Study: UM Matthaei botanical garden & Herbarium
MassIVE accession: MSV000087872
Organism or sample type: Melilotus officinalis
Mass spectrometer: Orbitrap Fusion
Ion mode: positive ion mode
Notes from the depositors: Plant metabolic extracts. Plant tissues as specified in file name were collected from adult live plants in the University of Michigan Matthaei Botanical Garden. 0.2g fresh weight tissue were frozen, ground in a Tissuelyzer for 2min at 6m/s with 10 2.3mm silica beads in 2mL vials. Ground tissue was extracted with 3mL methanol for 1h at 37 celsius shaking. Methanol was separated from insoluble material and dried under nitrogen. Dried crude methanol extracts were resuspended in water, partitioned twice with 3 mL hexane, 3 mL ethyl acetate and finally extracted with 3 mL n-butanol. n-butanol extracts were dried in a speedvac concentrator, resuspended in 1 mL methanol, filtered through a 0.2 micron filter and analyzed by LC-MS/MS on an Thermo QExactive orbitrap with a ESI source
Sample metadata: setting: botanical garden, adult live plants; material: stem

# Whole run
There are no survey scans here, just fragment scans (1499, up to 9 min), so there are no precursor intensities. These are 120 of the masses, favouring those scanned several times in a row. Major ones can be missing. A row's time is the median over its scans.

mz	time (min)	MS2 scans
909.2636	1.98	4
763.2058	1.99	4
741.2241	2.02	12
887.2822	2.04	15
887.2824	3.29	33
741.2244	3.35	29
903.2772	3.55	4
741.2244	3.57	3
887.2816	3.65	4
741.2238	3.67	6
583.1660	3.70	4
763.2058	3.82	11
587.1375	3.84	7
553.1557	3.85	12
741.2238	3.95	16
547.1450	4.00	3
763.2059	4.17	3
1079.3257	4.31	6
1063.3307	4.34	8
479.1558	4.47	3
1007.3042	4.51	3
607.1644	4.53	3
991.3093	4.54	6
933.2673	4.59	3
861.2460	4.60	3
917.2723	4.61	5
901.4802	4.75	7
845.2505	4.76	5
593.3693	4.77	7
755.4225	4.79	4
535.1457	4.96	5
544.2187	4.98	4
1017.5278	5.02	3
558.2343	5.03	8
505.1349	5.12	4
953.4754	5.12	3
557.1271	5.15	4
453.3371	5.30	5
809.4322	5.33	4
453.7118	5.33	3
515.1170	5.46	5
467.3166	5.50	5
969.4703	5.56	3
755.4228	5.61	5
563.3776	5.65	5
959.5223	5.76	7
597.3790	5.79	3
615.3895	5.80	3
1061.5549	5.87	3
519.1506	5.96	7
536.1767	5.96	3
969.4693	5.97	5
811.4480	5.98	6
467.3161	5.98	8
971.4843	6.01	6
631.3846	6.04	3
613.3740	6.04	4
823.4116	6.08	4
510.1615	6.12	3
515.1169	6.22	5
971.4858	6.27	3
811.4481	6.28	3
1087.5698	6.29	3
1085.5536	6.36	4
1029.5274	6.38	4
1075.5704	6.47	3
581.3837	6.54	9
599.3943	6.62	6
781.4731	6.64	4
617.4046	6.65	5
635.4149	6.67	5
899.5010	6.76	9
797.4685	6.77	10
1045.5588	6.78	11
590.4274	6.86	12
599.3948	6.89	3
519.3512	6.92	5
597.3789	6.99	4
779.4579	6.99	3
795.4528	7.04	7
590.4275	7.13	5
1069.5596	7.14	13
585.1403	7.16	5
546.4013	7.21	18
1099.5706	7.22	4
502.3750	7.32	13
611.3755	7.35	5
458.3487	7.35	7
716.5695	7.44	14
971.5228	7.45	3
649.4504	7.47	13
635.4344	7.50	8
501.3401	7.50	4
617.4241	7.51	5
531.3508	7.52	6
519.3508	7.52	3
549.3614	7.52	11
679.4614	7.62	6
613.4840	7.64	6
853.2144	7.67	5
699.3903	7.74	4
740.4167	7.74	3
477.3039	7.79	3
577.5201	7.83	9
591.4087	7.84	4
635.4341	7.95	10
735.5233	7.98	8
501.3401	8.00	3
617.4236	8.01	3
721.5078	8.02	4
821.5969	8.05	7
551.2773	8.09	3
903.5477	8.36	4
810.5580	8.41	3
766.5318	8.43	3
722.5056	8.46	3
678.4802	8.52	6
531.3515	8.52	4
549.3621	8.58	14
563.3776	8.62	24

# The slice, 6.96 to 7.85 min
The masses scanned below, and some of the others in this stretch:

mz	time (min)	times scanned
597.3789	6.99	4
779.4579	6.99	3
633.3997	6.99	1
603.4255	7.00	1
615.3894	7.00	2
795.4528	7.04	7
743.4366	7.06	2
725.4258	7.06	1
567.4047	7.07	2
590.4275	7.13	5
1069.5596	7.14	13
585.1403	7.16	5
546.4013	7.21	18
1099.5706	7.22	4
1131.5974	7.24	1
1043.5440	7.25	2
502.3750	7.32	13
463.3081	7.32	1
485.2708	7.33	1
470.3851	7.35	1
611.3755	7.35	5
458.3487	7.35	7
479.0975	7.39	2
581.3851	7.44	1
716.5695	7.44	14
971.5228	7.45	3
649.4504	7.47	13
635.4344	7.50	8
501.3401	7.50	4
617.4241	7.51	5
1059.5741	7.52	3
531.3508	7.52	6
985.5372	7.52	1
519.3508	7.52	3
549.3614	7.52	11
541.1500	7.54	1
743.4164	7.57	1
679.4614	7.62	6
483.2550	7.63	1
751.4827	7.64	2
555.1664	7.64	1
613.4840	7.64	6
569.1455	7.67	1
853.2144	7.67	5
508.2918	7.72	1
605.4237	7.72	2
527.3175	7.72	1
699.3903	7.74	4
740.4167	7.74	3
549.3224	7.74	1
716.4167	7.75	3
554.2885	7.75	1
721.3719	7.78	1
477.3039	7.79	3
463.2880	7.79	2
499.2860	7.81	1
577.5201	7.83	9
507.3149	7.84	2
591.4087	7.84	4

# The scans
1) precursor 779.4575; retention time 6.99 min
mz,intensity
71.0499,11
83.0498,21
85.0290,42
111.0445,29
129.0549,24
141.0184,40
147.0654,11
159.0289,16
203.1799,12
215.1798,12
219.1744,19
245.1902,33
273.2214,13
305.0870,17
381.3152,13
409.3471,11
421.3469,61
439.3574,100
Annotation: Ion C42H67O13+, likely [M+H]+ of C42H66O13; structure open. Estimated probability 0.89.
Peak formulas, by exact mass:
71.0499 = C4H7O+
83.0498 = C5H7O+
85.0290 = C4H5O2+
111.0445 = C6H7O2+
129.0549 = C6H9O3+
141.0184 = C6H5O4+
147.0654 = C6H11O4+
159.0289 = C6H7O5+
203.1799 = C15H23+
215.1798 = C16H23+
219.1744 = C15H23O+
245.1902 = C17H25O+
273.2214 = C19H29O+
305.0870 = C12H17O9+
381.3152 = C27H41O+
409.3471 = C29H45O+
421.3469 = C30H45O+
439.3574 = C30H47O2+

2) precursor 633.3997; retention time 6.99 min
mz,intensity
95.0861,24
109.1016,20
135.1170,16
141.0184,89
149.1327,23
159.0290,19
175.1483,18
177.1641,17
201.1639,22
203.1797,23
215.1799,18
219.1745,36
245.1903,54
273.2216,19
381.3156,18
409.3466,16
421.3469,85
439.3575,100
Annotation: Ion formula C36H57O9+; adduct and structure open. Estimated probability 0.94.
Peak formulas, by exact mass:
95.0861 = C7H11+
109.1016 = C8H13+
135.1170 = C10H15+
141.0184 = C6H5O4+
149.1327 = C11H17+
159.0290 = C6H7O5+
175.1483 = C13H19+
177.1641 = C13H21+
201.1639 = C15H21+
203.1797 = C15H23+
215.1799 = C16H23+
219.1745 = C15H23O+
245.1903 = C17H25O+
273.2216 = C19H29O+
381.3156 = C27H41O+
409.3466 = C29H45O+
421.3469 = C30H45O+
439.3575 = C30H47O2+

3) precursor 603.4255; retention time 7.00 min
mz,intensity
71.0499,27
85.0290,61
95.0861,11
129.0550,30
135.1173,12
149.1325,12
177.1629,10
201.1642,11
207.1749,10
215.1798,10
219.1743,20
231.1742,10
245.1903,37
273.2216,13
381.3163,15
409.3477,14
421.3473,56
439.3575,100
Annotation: Ion C36H59O7+, likely [M+H]+ of C36H58O7; structure open. Estimated probability 0.82.
Peak formulas, by exact mass:
71.0499 = C4H7O+
85.0290 = C4H5O2+
95.0861 = C7H11+
129.0550 = C6H9O3+
135.1173 = C10H15+
149.1325 = C11H17+
201.1642 = C15H21+
207.1749 = C14H23O+
215.1798 = C16H23+
219.1743 = C15H23O+
231.1742 = C16H23O+
245.1903 = C17H25O+
273.2216 = C19H29O+
381.3163 = C27H41O+
409.3477 = C29H45O+
421.3473 = C30H45O+
439.3575 = C30H47O2+

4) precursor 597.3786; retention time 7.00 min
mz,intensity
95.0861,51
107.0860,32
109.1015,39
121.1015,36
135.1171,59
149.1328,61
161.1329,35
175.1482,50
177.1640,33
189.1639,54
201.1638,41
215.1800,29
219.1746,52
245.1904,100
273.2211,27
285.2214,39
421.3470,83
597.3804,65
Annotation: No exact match. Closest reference: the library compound, CC(=O)OCC1(C)C(OC(C)=O)CCC2(C)CC3CCC4C(=CC(=O)C5C(C)(C)C(OC(C)=O)CCC45C)CC3(C)CC21 ([M+H]+ 599.3942), shifted by -2.0157 (-H2). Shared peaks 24, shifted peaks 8. So [M+H]+ of C36H52O7. The formula is firmer than the structure.
Peak formulas, by exact mass:
95.0861 = C7H11+
107.0860 = C8H11+
109.1015 = C8H13+
121.1015 = C9H13+
135.1171 = C10H15+
149.1328 = C11H17+
161.1329 = C12H17+
175.1482 = C13H19+
177.1640 = C13H21+
189.1639 = C14H21+
201.1638 = C15H21+
215.1800 = C16H23+
219.1746 = C15H23O+
245.1904 = C17H25O+
421.3470 = C30H45O+
597.3804 = precursor

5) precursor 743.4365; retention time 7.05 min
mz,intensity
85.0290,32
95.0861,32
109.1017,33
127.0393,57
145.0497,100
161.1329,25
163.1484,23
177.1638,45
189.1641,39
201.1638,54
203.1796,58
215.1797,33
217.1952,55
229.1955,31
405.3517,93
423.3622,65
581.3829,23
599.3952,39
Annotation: Losses from the precursor: C6H10O5 to 581.3829. Candidate ion formulas, none certain: C42H63O11+, score 0.63. Top candidate: [M+H]+ of C42H62O11. If C42H63O11+: fragment formulas: 599.3952 C36H55O7+, 581.3829 C36H53O6+, 423.3622 C30H47O+, 405.3517 C30H45+, 229.1955 C17H25+, 217.1952 C16H25+, 215.1797 C16H23+, 203.1796 C15H23+, 201.1638 C15H21+, 189.1641 C14H21+, 177.1638 C13H21+, 163.1484 C12H19+, 161.1329 C12H17+, 145.0497 C6H9O4+, 127.0393 C6H7O3+, 109.1017 C8H13+, 95.0861 C7H11+, 85.0290 C4H5O2+. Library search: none.

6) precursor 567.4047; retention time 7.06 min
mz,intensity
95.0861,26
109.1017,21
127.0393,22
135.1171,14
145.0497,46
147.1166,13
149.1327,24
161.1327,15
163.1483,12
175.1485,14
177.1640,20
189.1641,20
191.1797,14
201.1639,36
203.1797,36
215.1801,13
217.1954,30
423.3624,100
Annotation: Tentative composition C36H55O5+. Estimated probability 0.84.
Peak formulas, by exact mass:
95.0861 = C7H11+
109.1017 = C8H13+
127.0393 = C6H7O3+
135.1171 = C10H15+
145.0497 = C6H9O4+
147.1166 = C11H15+
149.1327 = C11H17+
161.1327 = C12H17+
163.1483 = C12H19+
175.1485 = C13H19+
177.1640 = C13H21+
189.1641 = C14H21+
191.1797 = C14H23+
201.1639 = C15H21+
203.1797 = C15H23+
215.1801 = C16H23+
217.1954 = C16H25+
423.3624 = C30H47O+

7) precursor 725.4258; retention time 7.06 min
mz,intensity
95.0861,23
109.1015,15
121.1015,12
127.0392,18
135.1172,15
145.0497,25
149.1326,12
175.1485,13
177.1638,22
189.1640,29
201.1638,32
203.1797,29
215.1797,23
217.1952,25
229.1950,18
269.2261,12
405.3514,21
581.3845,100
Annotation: Candidate ion formulas, none certain: C42H61O10+, score 0.72. Top candidate: [M+H]+ of C42H60O10. If C42H61O10+: peaks explained: 581.3845 C36H53O6+, 405.3514 C30H45+, 269.2261 C20H29+, 229.1950 C17H25+, 217.1952 C16H25+, 215.1797 C16H23+, 203.1797 C15H23+, 201.1638 C15H21+, 189.1640 C14H21+, 177.1638 C13H21+, 175.1485 C13H19+, 149.1326 C11H17+, 145.0497 C6H9O4+, 135.1172 C10H15+, 127.0392 C6H7O3+, 121.1015 C9H13+, 109.1015 C8H13+, 95.0861 C7H11+. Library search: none.

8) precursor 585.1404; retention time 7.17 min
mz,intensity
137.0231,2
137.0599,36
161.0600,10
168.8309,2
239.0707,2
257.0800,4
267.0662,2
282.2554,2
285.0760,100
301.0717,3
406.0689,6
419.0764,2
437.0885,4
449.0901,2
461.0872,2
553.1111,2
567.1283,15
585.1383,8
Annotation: Losses from the precursor: H2O to 567.1283. Candidate ion formulas, none certain: C32H25O11+, score 0.56; C20H29N2O18+, score 0.36. Top candidate: [M+H]+ of C32H24O11. If C32H25O11+: fragment formulas: 567.1283 C32H23O10+, 285.0760 C16H13O5+, 257.0800 C15H13O4+, 161.0600 C10H9O2+, 137.0599 C8H9O2+. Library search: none.

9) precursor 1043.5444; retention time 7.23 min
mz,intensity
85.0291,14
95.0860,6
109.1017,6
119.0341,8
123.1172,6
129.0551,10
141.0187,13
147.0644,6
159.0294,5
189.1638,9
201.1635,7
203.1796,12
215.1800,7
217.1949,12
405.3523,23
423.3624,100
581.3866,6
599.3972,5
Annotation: Ion formula C52H83O21+; adduct and structure open. Estimated probability 0.98.
Peak formulas, by exact mass:
85.0291 = C4H5O2+
95.0860 = C7H11+
109.1017 = C8H13+
119.0341 = C4H7O4+
123.1172 = C9H15+
129.0551 = C6H9O3+
141.0187 = C6H5O4+
147.0644 = C6H11O4+
159.0294 = C6H7O5+
189.1638 = C14H21+
201.1635 = C15H21+
203.1796 = C15H23+
215.1800 = C16H23+
217.1949 = C16H25+
405.3523 = C30H45+
423.3624 = C30H47O+
581.3866 = C36H53O6+
599.3972 = C36H55O7+

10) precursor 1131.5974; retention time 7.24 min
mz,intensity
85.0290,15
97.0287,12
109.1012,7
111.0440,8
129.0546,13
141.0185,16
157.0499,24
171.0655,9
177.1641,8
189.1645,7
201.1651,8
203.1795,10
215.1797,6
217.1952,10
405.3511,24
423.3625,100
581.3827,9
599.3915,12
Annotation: Ion formula C56H91O23+; adduct and structure open. Estimated probability 0.95.
Peak formulas, by exact mass:
85.0290 = C4H5O2+
97.0287 = C5H5O2+
109.1012 = C8H13+
111.0440 = C6H7O2+
129.0546 = C6H9O3+
141.0185 = C6H5O4+
157.0499 = C7H9O4+
171.0655 = C8H11O4+
177.1641 = C13H21+
189.1645 = C14H21+
203.1795 = C15H23+
215.1797 = C16H23+
217.1952 = C16H25+
405.3511 = C30H45+
423.3625 = C30H47O+

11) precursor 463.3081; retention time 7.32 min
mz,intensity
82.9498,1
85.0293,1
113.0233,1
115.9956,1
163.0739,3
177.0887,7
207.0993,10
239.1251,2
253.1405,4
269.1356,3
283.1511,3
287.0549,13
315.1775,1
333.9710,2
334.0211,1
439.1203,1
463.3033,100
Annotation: Low-mass fragments fit 113.0233 C5H5O3+, 85.0293 C4H5O2+. No formula scored well. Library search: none.

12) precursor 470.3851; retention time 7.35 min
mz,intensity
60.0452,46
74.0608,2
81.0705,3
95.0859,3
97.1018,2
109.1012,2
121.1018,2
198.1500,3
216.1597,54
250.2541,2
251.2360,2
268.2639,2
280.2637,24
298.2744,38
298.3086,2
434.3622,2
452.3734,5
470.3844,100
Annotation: Tentatively the lipid Cer 27:2;O4 (C27H51NO5, [M+H]+). Estimated probability 0.57.
Peak formulas, by exact mass:
60.0452 = C2H6NO+
81.0705 = C6H9+
95.0859 = C7H11+
97.1018 = C7H13+
198.1500 = C11H20NO2+
216.1597 = C11H22NO3+
280.2637 = C18H34NO+
298.2744 = C18H36NO2+
452.3734 = C27H50NO4+
470.3844 = precursor

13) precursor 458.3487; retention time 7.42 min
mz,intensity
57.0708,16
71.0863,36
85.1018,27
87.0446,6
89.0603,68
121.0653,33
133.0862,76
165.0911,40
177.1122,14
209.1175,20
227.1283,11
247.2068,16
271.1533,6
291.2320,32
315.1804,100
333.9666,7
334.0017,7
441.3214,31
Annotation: Ion C25H48NO6+, likely [M+NH4]+ of C25H44O6; structure open. Estimated probability 0.98.
Ranked candidates for C25H44O6 [M+NH4]+:
CCCCCCC(C)(C)c1ccc(OCCOCCOCCOCCOCCO)cc1 (28%)
CCCCCCCCCc1ccc(OCCOCCOCCOCCOCCO)cc1 (14%)
not listed (58%)
Peak formulas, by exact mass:
57.0708 = C4H9+
71.0863 = C5H11+
85.1018 = C6H13+
87.0446 = C4H7O2+
121.0653 = C8H9O+
165.0911 = C10H13O2+
209.1175 = C12H17O3+
227.1283 = C12H19O4+
247.2068 = C17H27O+
271.1533 = C14H23O5+
315.1804 = C16H27O6+
441.3214 = C25H45O6+

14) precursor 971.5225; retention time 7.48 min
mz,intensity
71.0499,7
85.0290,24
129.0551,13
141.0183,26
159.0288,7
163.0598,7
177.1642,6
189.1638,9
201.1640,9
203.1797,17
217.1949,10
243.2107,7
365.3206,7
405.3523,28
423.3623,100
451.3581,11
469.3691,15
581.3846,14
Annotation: Ion C49H79O19+, likely [M+H]+ of C49H78O19; structure open. Estimated probability 0.97.
Peak formulas, by exact mass:
71.0499 = C4H7O+
85.0290 = C4H5O2+
129.0551 = C6H9O3+
141.0183 = C6H5O4+
159.0288 = C6H7O5+
163.0598 = C6H11O5+
177.1642 = C13H21+
189.1638 = C14H21+
201.1640 = C15H21+
203.1797 = C15H23+
217.1949 = C16H25+
243.2107 = C18H27+
365.3206 = C27H41+
405.3523 = C30H45+
423.3623 = C30H47O+
451.3581 = C31H47O2+
469.3691 = C31H49O3+
581.3846 = C36H53O6+

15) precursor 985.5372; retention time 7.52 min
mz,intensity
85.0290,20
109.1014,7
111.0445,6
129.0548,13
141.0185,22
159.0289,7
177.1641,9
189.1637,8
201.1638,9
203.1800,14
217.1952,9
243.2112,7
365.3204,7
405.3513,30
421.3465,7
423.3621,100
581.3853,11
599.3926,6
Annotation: Ion C50H81O19+, likely [M+H]+ of C50H80O19; structure open. Estimated probability 0.92.
Peak formulas, by exact mass:
85.0290 = C4H5O2+
109.1014 = C8H13+
111.0445 = C6H7O2+
129.0548 = C6H9O3+
141.0185 = C6H5O4+
159.0289 = C6H7O5+
177.1641 = C13H21+
189.1637 = C14H21+
201.1638 = C15H21+
203.1800 = C15H23+
217.1952 = C16H25+
243.2112 = C18H27+
365.3204 = C27H41+
405.3513 = C30H45+
421.3465 = C30H45O+
423.3621 = C30H47O+
581.3853 = C36H53O6+
599.3926 = C36H55O7+

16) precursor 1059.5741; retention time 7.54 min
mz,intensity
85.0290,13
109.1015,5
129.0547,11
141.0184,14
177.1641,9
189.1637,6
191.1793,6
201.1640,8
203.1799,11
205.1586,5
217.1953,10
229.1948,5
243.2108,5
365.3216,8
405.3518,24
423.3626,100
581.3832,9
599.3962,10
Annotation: Ion formula C53H87O21+; adduct and structure open. Estimated probability 0.99.
Peak formulas, by exact mass:
85.0290 = C4H5O2+
109.1015 = C8H13+
129.0547 = C6H9O3+
141.0184 = C6H5O4+
177.1641 = C13H21+
189.1637 = C14H21+
191.1793 = C14H23+
201.1640 = C15H21+
203.1799 = C15H23+
205.1586 = C14H21O+
217.1953 = C16H25+
229.1948 = C17H25+
243.2108 = C18H27+
365.3216 = C27H41+
405.3518 = C30H45+
423.3626 = C30H47O+
599.3962 = C36H55O7+

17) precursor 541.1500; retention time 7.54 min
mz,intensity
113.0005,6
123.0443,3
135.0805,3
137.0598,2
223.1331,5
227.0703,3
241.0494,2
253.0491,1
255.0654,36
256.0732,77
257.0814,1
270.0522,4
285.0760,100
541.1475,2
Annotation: Tentative composition C31H25O9+. Estimated probability 0.81. Class: Naphthopyrans.
Ranked candidates for C31H24O9 [M+H]+:
COc1cc(OC)c2c(c1)c(-c1cc3c(cc1OC)cc(O)c1c(=O)cc(C)oc13)c(O)c1c(=O)cc(C)oc12 (18%)
not listed (82%)
Peak formulas, by exact mass:
255.0654 = C15H11O4+
256.0732 = C15H12O4+•
285.0760 = C16H13O5+
541.1475 = precursor

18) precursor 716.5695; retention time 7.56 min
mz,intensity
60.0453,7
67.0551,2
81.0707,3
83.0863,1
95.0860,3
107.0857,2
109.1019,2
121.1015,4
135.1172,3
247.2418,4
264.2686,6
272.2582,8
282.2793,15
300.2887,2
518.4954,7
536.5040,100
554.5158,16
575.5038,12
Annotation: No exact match. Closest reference: HexCer 34:0;O4 ([M+H]+ 734.5777), shifted by -18.0106 (-H2O). (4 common, 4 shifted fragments) Ion formula C40H78NO9+. The formula is firmer than the structure.
Peak formulas, by exact mass:
247.2418 = C18H31+
264.2686 = C18H34N+
272.2582 = C16H34NO2+
282.2793 = C18H36NO+
300.2887 = C18H38NO2+
518.4954 = C34H64NO2+
536.5040 = C34H66NO3+

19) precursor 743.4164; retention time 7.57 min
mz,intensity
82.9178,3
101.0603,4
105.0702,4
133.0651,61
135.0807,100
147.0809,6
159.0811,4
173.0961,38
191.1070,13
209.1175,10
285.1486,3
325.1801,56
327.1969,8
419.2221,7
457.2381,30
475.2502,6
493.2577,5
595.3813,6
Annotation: Low-mass fragments fit 135.0807 C9H11O+. Candidate ion formulas, none certain: C45H59O9+, score 0.44. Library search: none.

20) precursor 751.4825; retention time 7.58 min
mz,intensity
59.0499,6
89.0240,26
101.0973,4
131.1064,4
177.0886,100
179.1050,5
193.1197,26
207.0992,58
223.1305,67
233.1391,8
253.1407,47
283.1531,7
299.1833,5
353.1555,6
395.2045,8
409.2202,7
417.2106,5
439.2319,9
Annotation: Low-mass fragments fit 89.0240 C3H5O3+, 59.0499 C3H7O+. No formula scored well. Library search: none.

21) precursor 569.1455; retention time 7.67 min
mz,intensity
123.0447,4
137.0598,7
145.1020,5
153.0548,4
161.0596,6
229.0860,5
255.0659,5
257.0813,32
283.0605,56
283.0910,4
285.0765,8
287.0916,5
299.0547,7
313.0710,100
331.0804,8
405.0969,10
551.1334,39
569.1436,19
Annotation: Ion C32H25O10+, likely [M+H]+ of C32H24O10; structure open. Estimated probability 0.72.
Peak formulas, by exact mass:
137.0598 = C8H9O2+
145.1020 = C11H13+
153.0548 = C8H9O3+
161.0596 = C10H9O2+
229.0860 = C14H13O3+
255.0659 = C15H11O4+
257.0813 = C15H13O4+
283.0605 = C16H11O5+
285.0765 = C16H13O5+
287.0916 = C16H15O5+
299.0547 = C16H11O6+
313.0710 = C17H13O6+
331.0804 = C17H15O7+
405.0969 = C23H17O7+
551.1334 = C32H23O9+
569.1436 = precursor

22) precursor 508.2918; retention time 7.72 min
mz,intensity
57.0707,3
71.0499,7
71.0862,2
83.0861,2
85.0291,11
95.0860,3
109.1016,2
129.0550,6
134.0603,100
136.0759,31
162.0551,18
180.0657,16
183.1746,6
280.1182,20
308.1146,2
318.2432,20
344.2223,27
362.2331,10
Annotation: Ion C27H42NO8+, likely [M+H]+ of C27H41NO8; structure open. Estimated probability 0.93.
Ranked candidates for C27H41NO8 [M+H]+:
CCCCCCCCCCCC(=O)NC(=Cc1ccc(OC2OC(C)C(O)C(O)C2O)cc1)C(=O)O (in silico) (19%)
not listed (81%)
Peak formulas, by exact mass:
71.0499 = C4H7O+
85.0291 = C4H5O2+
129.0550 = C6H9O3+
134.0603 = C8H8NO+
136.0759 = C8H10NO+
162.0551 = C9H8NO2+
180.0657 = C9H10NO3+
183.1746 = C12H23O+
280.1182 = C14H18NO5+
318.2432 = C20H32NO2+
344.2223 = C21H30NO3+
362.2331 = C21H32NO4+

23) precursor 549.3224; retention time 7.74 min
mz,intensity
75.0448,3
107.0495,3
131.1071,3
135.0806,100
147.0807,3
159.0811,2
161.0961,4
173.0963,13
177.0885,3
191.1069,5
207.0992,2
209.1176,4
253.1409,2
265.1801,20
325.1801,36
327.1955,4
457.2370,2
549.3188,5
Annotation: Tentative composition C34H45O6+. Estimated probability 0.54.
Peak formulas, by exact mass:
135.0806 = C9H11O+
173.0963 = C12H13O+
191.1069 = C12H15O2+
265.1801 = C16H25O3+
325.1801 = C21H25O3+
549.3188 = precursor

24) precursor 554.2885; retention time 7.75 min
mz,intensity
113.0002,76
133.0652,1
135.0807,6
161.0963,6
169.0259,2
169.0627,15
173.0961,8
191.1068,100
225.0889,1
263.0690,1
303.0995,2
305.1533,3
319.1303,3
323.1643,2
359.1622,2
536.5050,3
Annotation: Tentative composition C28H45NO8P+. Estimated probability 0.54.
Peak formulas, by exact mass:
113.0002 = CH6O4P+
135.0807 = C9H11O+
161.0963 = C11H13O+
169.0627 = C5H14O4P+
173.0961 = C12H13O+
191.1068 = C12H15O2+

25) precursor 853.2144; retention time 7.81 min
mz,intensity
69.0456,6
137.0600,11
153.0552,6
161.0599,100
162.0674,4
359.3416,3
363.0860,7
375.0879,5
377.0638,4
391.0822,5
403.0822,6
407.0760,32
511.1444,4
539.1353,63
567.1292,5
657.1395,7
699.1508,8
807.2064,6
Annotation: Low-mass fragments fit 153.0552 C8H9O3+, 69.0456 C3H5N2+. No formula scored well. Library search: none.

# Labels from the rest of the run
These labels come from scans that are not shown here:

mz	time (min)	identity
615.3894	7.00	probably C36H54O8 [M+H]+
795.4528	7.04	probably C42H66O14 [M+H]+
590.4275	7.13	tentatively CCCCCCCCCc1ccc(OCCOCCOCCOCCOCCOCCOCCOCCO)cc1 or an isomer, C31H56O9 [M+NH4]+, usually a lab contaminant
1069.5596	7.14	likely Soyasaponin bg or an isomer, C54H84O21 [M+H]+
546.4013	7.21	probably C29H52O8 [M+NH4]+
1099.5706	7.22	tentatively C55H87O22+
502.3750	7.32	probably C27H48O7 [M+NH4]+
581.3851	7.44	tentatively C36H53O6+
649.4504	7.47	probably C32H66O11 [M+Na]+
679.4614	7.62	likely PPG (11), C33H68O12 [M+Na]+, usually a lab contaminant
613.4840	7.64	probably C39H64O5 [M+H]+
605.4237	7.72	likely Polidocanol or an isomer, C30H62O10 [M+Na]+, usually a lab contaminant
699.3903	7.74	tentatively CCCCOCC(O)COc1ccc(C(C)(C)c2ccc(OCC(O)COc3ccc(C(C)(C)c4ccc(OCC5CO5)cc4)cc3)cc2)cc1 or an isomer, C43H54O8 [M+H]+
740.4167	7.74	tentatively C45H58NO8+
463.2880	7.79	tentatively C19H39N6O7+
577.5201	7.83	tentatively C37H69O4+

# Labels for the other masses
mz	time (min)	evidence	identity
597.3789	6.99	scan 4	probably C36H52O7 [M+H]+
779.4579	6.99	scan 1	probably C42H66O13 [M+H]+
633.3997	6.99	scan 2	C36H57O9+
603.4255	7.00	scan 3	probably C36H58O7 [M+H]+
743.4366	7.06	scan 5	unknown
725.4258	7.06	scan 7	unknown
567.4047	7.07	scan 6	tentatively C36H55O5+
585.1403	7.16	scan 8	unknown
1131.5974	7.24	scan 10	C56H91O23+
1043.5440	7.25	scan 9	C52H83O21+
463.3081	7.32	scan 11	unknown
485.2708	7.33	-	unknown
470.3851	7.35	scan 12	tentatively Cer 27:2;O4, C27H51NO5 [M+H]+
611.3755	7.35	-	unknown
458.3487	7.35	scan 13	probably C25H44O6 [M+NH4]+
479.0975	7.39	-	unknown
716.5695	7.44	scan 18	C40H78NO9+
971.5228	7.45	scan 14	probably C49H78O19 [M+H]+
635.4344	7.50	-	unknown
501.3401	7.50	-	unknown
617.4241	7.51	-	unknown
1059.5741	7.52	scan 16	C53H87O21+
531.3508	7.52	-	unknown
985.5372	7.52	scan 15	probably C50H80O19 [M+H]+
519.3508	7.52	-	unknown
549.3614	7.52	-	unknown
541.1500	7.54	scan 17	tentatively C31H25O9+
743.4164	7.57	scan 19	unknown
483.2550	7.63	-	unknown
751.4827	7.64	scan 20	unknown
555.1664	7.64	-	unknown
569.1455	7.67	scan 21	probably C32H24O10 [M+H]+
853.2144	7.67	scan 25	unknown
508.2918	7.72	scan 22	probably C27H41NO8 [M+H]+
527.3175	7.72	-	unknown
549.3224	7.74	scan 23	tentatively C34H45O6+
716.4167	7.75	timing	probably [M+NH4]+ of the molecule that gives 699.3903 (C43H54O8)
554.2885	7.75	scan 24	tentatively C28H45NO8P+
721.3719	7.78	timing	probably [M+Na]+ of the molecule that gives 699.3903 (C43H54O8)
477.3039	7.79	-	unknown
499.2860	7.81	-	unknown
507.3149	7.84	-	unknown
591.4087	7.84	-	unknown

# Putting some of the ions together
- At 7.74 min, 3 masses probably come from one molecule, tentatively CCCCOCC(O)COc1ccc(C(C)(C)c2ccc(OCC(O)COc3ccc(C(C)(C)c4ccc(OCC5CO5)cc4)cc3)cc2)cc1 or an isomer (C43H54O8): 699.3903 [M+H]+, 721.3719 [M+Na]+ and 716.4167 [M+NH4]+.